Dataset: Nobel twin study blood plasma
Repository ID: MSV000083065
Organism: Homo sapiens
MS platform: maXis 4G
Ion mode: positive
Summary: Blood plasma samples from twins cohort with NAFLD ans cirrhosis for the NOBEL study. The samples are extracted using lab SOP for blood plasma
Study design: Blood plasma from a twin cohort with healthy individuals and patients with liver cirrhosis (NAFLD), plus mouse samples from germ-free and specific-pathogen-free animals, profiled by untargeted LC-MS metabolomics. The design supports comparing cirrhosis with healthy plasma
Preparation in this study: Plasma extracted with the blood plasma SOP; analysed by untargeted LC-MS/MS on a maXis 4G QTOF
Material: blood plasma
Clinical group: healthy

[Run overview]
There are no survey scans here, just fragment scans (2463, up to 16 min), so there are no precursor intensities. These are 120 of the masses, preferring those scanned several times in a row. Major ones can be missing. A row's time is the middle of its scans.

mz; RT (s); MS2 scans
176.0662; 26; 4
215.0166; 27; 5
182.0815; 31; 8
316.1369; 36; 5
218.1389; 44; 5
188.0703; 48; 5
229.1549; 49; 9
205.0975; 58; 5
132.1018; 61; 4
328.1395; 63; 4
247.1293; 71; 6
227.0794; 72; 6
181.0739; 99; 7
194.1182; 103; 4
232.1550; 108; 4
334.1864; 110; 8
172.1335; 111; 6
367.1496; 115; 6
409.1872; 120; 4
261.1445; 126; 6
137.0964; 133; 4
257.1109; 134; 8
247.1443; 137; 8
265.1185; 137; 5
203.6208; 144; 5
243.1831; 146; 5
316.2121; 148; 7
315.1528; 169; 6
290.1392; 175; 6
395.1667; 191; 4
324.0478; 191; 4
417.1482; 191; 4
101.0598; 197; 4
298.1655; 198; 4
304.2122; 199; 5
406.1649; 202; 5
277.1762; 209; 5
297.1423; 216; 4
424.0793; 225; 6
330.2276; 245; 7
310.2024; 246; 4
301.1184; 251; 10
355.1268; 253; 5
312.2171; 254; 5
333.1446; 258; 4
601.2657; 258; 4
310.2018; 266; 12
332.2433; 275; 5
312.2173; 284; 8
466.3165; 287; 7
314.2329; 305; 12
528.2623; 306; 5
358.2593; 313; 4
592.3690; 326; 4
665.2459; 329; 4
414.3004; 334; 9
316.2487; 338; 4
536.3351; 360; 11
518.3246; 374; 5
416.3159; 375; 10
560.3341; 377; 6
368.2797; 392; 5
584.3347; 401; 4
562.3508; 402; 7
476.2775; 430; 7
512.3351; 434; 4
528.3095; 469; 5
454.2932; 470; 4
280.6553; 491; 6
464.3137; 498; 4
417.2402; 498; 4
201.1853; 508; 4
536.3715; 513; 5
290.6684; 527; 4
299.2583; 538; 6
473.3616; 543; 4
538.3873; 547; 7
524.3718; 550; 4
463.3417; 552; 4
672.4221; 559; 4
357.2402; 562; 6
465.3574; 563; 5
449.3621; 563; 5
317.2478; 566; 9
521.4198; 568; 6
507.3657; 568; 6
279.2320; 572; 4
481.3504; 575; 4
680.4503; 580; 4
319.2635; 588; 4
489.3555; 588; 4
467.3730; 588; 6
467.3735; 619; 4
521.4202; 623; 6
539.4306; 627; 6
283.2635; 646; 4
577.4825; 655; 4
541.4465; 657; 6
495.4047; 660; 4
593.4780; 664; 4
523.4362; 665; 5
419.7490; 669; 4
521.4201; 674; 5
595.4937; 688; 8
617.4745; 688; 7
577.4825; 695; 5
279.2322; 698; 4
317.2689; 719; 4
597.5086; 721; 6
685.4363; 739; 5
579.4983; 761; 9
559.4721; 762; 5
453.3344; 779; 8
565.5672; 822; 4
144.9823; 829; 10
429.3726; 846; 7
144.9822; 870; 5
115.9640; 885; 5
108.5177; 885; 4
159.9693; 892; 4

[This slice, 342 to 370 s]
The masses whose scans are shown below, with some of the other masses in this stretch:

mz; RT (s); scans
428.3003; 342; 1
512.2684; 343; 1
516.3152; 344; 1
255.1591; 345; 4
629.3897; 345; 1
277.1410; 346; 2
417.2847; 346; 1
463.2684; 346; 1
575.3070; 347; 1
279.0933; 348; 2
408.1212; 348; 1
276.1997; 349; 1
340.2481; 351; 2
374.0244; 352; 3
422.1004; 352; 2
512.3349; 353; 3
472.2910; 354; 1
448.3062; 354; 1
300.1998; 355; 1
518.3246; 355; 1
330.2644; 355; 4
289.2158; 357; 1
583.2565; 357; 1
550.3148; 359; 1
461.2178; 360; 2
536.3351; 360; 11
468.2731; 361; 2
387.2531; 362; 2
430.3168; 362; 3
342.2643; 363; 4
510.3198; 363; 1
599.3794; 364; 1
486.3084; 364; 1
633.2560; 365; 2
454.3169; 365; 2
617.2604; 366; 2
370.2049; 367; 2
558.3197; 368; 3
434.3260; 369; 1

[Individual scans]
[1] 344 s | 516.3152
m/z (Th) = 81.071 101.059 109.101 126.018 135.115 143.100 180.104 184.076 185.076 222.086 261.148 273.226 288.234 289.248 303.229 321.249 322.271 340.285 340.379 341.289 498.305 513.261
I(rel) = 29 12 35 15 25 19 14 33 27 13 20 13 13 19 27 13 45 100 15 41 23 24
Losses from the precursor: H2O to 498.305. By mass alone: 109.101 C8H13+.

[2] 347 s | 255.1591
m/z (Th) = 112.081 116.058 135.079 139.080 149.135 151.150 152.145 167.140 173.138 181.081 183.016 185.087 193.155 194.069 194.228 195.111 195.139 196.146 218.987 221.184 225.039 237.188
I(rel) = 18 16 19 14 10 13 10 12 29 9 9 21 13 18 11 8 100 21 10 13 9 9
Ion formula C14H23O4+; adduct and structure open. A better scan would help confirm this.

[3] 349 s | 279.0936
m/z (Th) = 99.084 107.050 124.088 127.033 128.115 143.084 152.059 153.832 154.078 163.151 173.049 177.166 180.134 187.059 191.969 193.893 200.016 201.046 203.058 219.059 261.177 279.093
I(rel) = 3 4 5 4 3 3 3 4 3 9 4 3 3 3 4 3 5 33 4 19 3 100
[M+H]+ of C18H15OP; best candidate, uncertain: Triphenylphosphine oxide, O=P(c1ccccc1)(c1ccccc1)c1ccccc1.

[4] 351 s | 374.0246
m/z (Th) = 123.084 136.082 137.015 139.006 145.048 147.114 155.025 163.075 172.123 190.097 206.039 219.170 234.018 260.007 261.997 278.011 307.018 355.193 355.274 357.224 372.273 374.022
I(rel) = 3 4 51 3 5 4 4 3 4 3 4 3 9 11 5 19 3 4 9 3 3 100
[M+Na]+ of C14H13N3O4S2; best candidate, uncertain: Meloxicam, Cc1cnc(NC(=O)C2=C(O)c3ccccc3S(=O)(=O)N2C)s1. (p = 0.58).
Structure candidates for C14H13N3O4S2 [M+Na]+, most likely first: Meloxicam, Cc1cnc(NC(=O)C2=C(O)c3ccccc3S(=O)(=O)N2C)s1, p=0.65; not listed, p=0.35
Peak formulas, by exact mass: 374.022 = C14H13N3NaO4S2+ precursor; 307.018 = C11H12N2NaO3S2+ loss of C3HNO; 261.997 = C10H9NNaO2S2+; 206.039 = C9H8N3OS+; 163.075 = C10H11O2+; 139.006 = C3H7O4S+; 137.015 = C4H6N2NaS+

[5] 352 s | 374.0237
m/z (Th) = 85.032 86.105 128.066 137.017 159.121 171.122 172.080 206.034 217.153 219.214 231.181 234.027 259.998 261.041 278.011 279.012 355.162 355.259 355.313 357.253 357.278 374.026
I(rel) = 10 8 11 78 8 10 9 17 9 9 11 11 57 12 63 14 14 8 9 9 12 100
[M+Na]+ of C14H13N3O4S2; best candidate, uncertain: Meloxicam, Cc1cnc(NC(=O)C2=C(O)c3ccccc3S(=O)(=O)N2C)s1.

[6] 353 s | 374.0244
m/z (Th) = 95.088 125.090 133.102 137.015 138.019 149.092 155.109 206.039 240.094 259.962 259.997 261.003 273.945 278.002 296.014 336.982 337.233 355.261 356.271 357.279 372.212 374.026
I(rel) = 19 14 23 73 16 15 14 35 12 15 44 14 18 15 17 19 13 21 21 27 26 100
[M+Na]+ of C14H13N3O4S2; best candidate, uncertain: Meloxicam, Cc1cnc(NC(=O)C2=C(O)c3ccccc3S(=O)(=O)N2C)s1.

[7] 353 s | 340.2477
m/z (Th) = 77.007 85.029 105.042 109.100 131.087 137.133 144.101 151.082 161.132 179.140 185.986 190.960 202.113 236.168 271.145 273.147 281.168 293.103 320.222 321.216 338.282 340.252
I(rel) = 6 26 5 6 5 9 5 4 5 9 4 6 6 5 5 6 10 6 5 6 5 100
By mass alone: 137.133 C10H17+, 85.029 C4H5O2+.

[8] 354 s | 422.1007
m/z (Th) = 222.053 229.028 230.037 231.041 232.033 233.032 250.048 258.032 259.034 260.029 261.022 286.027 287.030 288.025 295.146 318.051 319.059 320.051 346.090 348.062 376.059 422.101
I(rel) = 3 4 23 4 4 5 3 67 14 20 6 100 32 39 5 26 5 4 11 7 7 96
[M+H]+ of C20H20ClNO7; best candidate, uncertain: O-Des[2-aminoethyl]-O-carboxymethyl dehydroamlodipine, CCOC(=O)c1c(COCC(=O)O)nc(C)c(C(=O)OC)c1-c1ccccc1Cl. (p = 0.61).
Structure candidates for C20H20ClNO7 [M+H]+, most likely first: O-Des[2-aminoethyl]-O-carboxymethyl dehydroamlodipine, CCOC(=O)c1c(COCC(=O)O)nc(C)c(C(=O)OC)c1-c1ccccc1Cl, p=0.61; not listed, p=0.39
Peak formulas, by exact mass: 422.101 = C20H21ClNO7+ precursor; 376.059 = C18H15ClNO6+ loss of C2H6O; 319.059 = C13H16ClO7+; 318.051 = C13H15ClO7+•; 286.027 = C15H9ClNO3+; 258.032 = C14H9ClNO2+; 230.037 = C13H9ClNO+

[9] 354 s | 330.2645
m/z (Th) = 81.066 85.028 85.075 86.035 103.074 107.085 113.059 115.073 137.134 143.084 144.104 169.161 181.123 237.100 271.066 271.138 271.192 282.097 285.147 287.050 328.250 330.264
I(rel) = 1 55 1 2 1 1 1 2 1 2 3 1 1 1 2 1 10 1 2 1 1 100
Ion formula C18H36NO4+; adduct and structure open. A better scan would help confirm this. (p = 0.93).
Peak formulas, by exact mass: 330.264 = C18H36NO4+ precursor; 85.028 = C4H5O2+

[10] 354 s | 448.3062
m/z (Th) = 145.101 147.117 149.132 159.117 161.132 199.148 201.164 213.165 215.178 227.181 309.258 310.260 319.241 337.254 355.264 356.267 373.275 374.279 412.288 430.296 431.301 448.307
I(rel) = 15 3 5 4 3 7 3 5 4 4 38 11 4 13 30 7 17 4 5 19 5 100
C26H42NO5+; most likely C26H41NO5 as [M+H]+. No structure assigned. (p = 0.97).
Structure candidates for C26H41NO5 [M+H]+, most likely first: CC(CCC(=O)NCC(=O)O)C1CCC2C3CCC4CC(O)CCC4(C)C3CC(=O)C12C (in silico), p=0.15; 7-oxo-glycolithocholate, CC(CCC(=O)NCC(=O)O)C1CCC2C3C(=O)CC4CC(O)CCC4(C)C3CCC12C, p=0.03; not listed, p=0.82
Peak formulas, by exact mass: 448.307 = C26H42NO5+ precursor; 430.296 = C26H40NO4+ loss of H2O; 373.275 = C24H37O3+ loss of C2H5NO2; 355.264 = C24H35O2+ loss of C2H7NO3; 337.254 = C24H33O+; 309.258 = C23H33+; 213.165 = C16H21+; 201.164 = C15H21+; 199.148 = C15H19+; 161.132 = C12H17+; 159.117 = C12H15+; 149.132 = C11H17+; 147.117 = C11H15+; 145.101 = C11H13+

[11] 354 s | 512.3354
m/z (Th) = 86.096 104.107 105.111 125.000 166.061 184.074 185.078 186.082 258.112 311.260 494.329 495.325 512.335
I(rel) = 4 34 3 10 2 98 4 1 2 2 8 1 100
Tentatively the lipid LPC 16:0;O (C24H50NO8P, [M+H]+). (p = 0.98).
Peak formulas, by exact mass: 512.335 = C24H51NO8P+ precursor; 184.074 = C5H15NO4P+; 125.000 = C2H6O4P+; 104.107 = C5H14NO+

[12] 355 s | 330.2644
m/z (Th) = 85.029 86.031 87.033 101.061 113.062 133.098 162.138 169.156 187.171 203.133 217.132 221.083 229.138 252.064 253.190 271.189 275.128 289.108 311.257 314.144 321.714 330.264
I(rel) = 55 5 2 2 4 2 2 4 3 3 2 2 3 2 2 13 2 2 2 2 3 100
Ion formula probably C18H36NO4+. (p = 0.73). Class: Fatty Acyls.
Peak formulas, by exact mass: 85.029 = C4H5O2+

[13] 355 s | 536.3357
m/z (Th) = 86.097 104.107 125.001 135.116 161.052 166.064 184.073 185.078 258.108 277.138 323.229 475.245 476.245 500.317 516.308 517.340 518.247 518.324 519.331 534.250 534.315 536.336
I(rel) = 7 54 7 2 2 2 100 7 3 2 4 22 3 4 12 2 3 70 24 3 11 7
C26H51NO8P+; most likely C26H50NO8P as [M+H]+. No structure assigned. (p = 0.79). Class: Glycerophospholipids.
Peak formulas, by exact mass: 536.336 = C26H51NO8P+ precursor; 518.324 = C26H49NO7P+ loss of H2O; 184.073 = C5H15NO4P+; 104.107 = C5H14NO+; 86.097 = C5H12N+

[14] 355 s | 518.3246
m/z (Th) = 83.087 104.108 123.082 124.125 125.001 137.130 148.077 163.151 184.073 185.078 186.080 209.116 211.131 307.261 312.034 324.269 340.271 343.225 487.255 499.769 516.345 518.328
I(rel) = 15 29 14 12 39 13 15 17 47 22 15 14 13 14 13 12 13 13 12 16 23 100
lysophosphatidylcholine; LPC 18:3; C26H48NO7P; [M+H]+.
Peak formulas, by exact mass: 518.328 = C26H49NO7P+ precursor; 343.225 = C15H36O6P+; 324.269 = C23H34N+; 184.073 = C5H15NO4P+; 104.108 = C5H14NO+

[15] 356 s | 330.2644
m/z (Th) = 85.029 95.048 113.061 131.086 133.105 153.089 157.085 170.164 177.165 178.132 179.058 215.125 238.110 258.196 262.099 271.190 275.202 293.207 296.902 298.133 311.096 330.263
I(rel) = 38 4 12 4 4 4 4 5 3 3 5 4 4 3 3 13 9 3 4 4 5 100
Ion formula C18H36NO4+; adduct and structure open. (p = 0.92).
Peak formulas, by exact mass: 330.263 = C18H36NO4+ precursor; 271.190 = C15H27O4+ loss of C3H9N; 177.165 = C13H21+; 157.085 = C8H13O3+; 131.086 = C10H11+; 113.061 = C6H9O2+; 85.029 = C4H5O2+

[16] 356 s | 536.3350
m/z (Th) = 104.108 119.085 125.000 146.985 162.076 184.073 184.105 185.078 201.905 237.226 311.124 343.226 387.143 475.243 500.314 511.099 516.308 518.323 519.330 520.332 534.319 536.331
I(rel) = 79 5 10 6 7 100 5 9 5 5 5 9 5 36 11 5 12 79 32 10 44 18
C26H51NO8P+; most likely C26H50NO8P as [M+H]+. No structure assigned. (p = 0.76).
Peak formulas, by exact mass: 536.331 = C26H51NO8P+ precursor; 518.323 = C26H49NO7P+ loss of H2O; 500.314 = C26H47NO6P+ loss of 2 H2O; 343.226 = C15H36O6P+; 184.073 = C5H15NO4P+; 162.076 = C6H12NO4+; 146.985 = C4H4O4P+; 125.000 = C2H6O4P+; 119.085 = C9H11+; 104.108 = C5H14NO+

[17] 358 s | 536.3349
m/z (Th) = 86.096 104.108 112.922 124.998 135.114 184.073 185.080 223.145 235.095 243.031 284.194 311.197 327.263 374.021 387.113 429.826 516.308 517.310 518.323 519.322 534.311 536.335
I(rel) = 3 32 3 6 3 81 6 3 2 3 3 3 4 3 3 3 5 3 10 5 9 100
C26H51NO8P+; most likely C26H50NO8P as [M+H]+. No structure assigned. (p = 0.97).
Peak formulas, by exact mass: 536.335 = C26H51NO8P+ precursor; 518.323 = C26H49NO7P+ loss of H2O; 184.073 = C5H15NO4P+

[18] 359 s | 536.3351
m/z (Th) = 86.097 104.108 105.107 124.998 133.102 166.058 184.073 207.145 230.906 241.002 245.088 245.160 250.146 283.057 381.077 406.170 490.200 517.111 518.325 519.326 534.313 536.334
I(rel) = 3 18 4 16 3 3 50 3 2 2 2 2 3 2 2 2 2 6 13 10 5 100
Tentatively the lipid PC 18:1 (C26H50NO8P, [M+H]+). (p = 0.58).
Peak formulas, by exact mass: 536.334 = C26H51NO8P+ precursor; 518.325 = C26H49NO7P+ loss of H2O; 283.057 = C9H16O8P+; 184.073 = C5H15NO4P+; 133.102 = C10H13+; 104.108 = C5H14NO+; 86.097 = C5H12N+

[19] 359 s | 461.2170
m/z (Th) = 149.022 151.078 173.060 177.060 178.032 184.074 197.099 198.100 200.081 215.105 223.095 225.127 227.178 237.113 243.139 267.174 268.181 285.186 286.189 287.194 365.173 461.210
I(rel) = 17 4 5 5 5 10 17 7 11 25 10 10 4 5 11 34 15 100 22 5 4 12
Ion formula C25H33O8+; adduct and structure open. (p = 0.98).
Peak formulas, by exact mass: 285.186 = C19H25O2+; 267.174 = C19H23O+; 243.139 = C16H19O2+; 237.113 = C13H17O4+; 173.060 = C11H9O2+

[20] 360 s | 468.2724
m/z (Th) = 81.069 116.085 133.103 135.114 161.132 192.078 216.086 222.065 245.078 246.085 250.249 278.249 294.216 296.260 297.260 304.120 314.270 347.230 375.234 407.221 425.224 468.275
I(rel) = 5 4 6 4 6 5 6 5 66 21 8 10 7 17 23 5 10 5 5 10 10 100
Ion formula probably C23H43KNO6+. This ion alone may not settle the call.

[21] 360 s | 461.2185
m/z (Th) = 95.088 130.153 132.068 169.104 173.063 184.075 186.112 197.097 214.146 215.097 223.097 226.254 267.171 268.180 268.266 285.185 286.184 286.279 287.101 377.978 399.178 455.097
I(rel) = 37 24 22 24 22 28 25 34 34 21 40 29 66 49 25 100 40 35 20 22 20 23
Ion formula probably C25H33O8+. A better scan would help confirm this. Some main peaks are unassigned, so the spectrum may be mixed.

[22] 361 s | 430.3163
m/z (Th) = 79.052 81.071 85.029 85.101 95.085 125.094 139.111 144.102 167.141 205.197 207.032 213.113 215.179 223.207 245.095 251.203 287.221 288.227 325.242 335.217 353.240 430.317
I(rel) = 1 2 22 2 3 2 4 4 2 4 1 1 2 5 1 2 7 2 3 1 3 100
acylcarnitine; CAR 16:1;O2; C23H43NO6; [M+H]+.
Peak formulas, by exact mass: 430.317 = C23H44NO6+ precursor; 223.207 = C15H27O+; 215.179 = C16H23+; 213.113 = C11H17O4+; 144.102 = C7H14NO2+; 95.085 = C7H11+; 85.101 = C6H13+; 85.029 = C4H5O2+; 81.071 = C6H9+

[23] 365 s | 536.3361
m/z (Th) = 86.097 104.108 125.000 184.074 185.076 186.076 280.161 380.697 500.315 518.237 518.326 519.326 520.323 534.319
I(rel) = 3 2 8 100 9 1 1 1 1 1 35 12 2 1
C26H51NO8P+; most likely C26H50NO8P as [M+H]+. No structure assigned. (p = 0.80).
Peak formulas, by exact mass: 518.326 = C26H49NO7P+ loss of H2O; 184.074 = C5H15NO4P+; 125.000 = C2H6O4P+

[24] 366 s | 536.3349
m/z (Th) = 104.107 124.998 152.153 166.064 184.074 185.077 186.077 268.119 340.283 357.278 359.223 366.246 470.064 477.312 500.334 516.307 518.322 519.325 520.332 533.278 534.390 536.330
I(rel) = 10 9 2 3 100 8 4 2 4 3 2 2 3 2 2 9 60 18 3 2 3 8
C26H51NO8P+; most likely C26H50NO8P as [M+H]+. No structure assigned. (p = 0.76). Class: Glycerophospholipids. A better scan would help confirm this.
Peak formulas, by exact mass: 536.330 = C26H51NO8P+ precursor; 184.074 = C5H15NO4P+; 104.107 = C5H14NO+

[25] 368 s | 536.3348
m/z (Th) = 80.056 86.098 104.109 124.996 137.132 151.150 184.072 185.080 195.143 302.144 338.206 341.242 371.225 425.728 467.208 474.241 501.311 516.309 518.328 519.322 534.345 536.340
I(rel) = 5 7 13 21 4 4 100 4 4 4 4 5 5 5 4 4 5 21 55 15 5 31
Ion formula probably C26H51NO8P+.

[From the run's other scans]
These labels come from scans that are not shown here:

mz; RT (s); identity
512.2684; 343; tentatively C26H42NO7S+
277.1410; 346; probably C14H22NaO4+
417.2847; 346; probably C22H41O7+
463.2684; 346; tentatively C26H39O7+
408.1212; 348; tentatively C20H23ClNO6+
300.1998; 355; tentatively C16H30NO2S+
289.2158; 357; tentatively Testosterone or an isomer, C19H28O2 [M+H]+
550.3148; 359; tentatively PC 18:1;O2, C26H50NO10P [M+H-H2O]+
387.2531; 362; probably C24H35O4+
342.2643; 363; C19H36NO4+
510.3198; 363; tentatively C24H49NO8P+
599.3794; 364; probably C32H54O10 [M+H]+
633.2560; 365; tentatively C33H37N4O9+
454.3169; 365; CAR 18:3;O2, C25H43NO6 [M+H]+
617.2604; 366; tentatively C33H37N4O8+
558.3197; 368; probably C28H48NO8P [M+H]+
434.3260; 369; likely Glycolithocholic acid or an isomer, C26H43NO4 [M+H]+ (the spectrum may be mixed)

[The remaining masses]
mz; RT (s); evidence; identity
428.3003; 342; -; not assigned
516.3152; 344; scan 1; not assigned
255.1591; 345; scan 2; probably C14H23O4+
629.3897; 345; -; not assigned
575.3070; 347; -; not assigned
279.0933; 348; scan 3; tentatively Triphenylphosphine oxide, C18H15OP [M+H]+, usually a lab contaminant
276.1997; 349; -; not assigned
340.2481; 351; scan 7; not assigned
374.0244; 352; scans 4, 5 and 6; tentatively Meloxicam, C14H13N3O4S2 [M+Na]+
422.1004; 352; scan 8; tentatively O-Des[2-aminoethyl]-O-carboxymethyl dehydroamlodipine, C20H20ClNO7 [M+H]+
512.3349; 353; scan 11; tentatively LPC 16:0;O, C24H50NO8P [M+H]+
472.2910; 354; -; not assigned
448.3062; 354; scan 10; probably C26H41NO5 [M+H]+
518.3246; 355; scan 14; LPC 18:3, C26H48NO7P [M+H]+
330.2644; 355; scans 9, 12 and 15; probably C18H36NO4+
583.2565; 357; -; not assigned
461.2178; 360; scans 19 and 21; C25H33O8+
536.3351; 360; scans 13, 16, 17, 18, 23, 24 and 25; tentatively PC 18:1, C26H50NO8P [M+H]+
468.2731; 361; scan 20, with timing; probably [M+K]+ of the molecule that gives 430.3168 (CAR 16:1;O2)
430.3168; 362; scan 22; CAR 16:1;O2, C23H43NO6 [M+H]+
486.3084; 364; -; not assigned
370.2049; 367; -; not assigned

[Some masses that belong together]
- At 362 s, 2 masses probably come from one molecule, CAR 16:1;O2 (C23H43NO6): 430.3168 [M+H]+ and 468.2731 [M+K]+.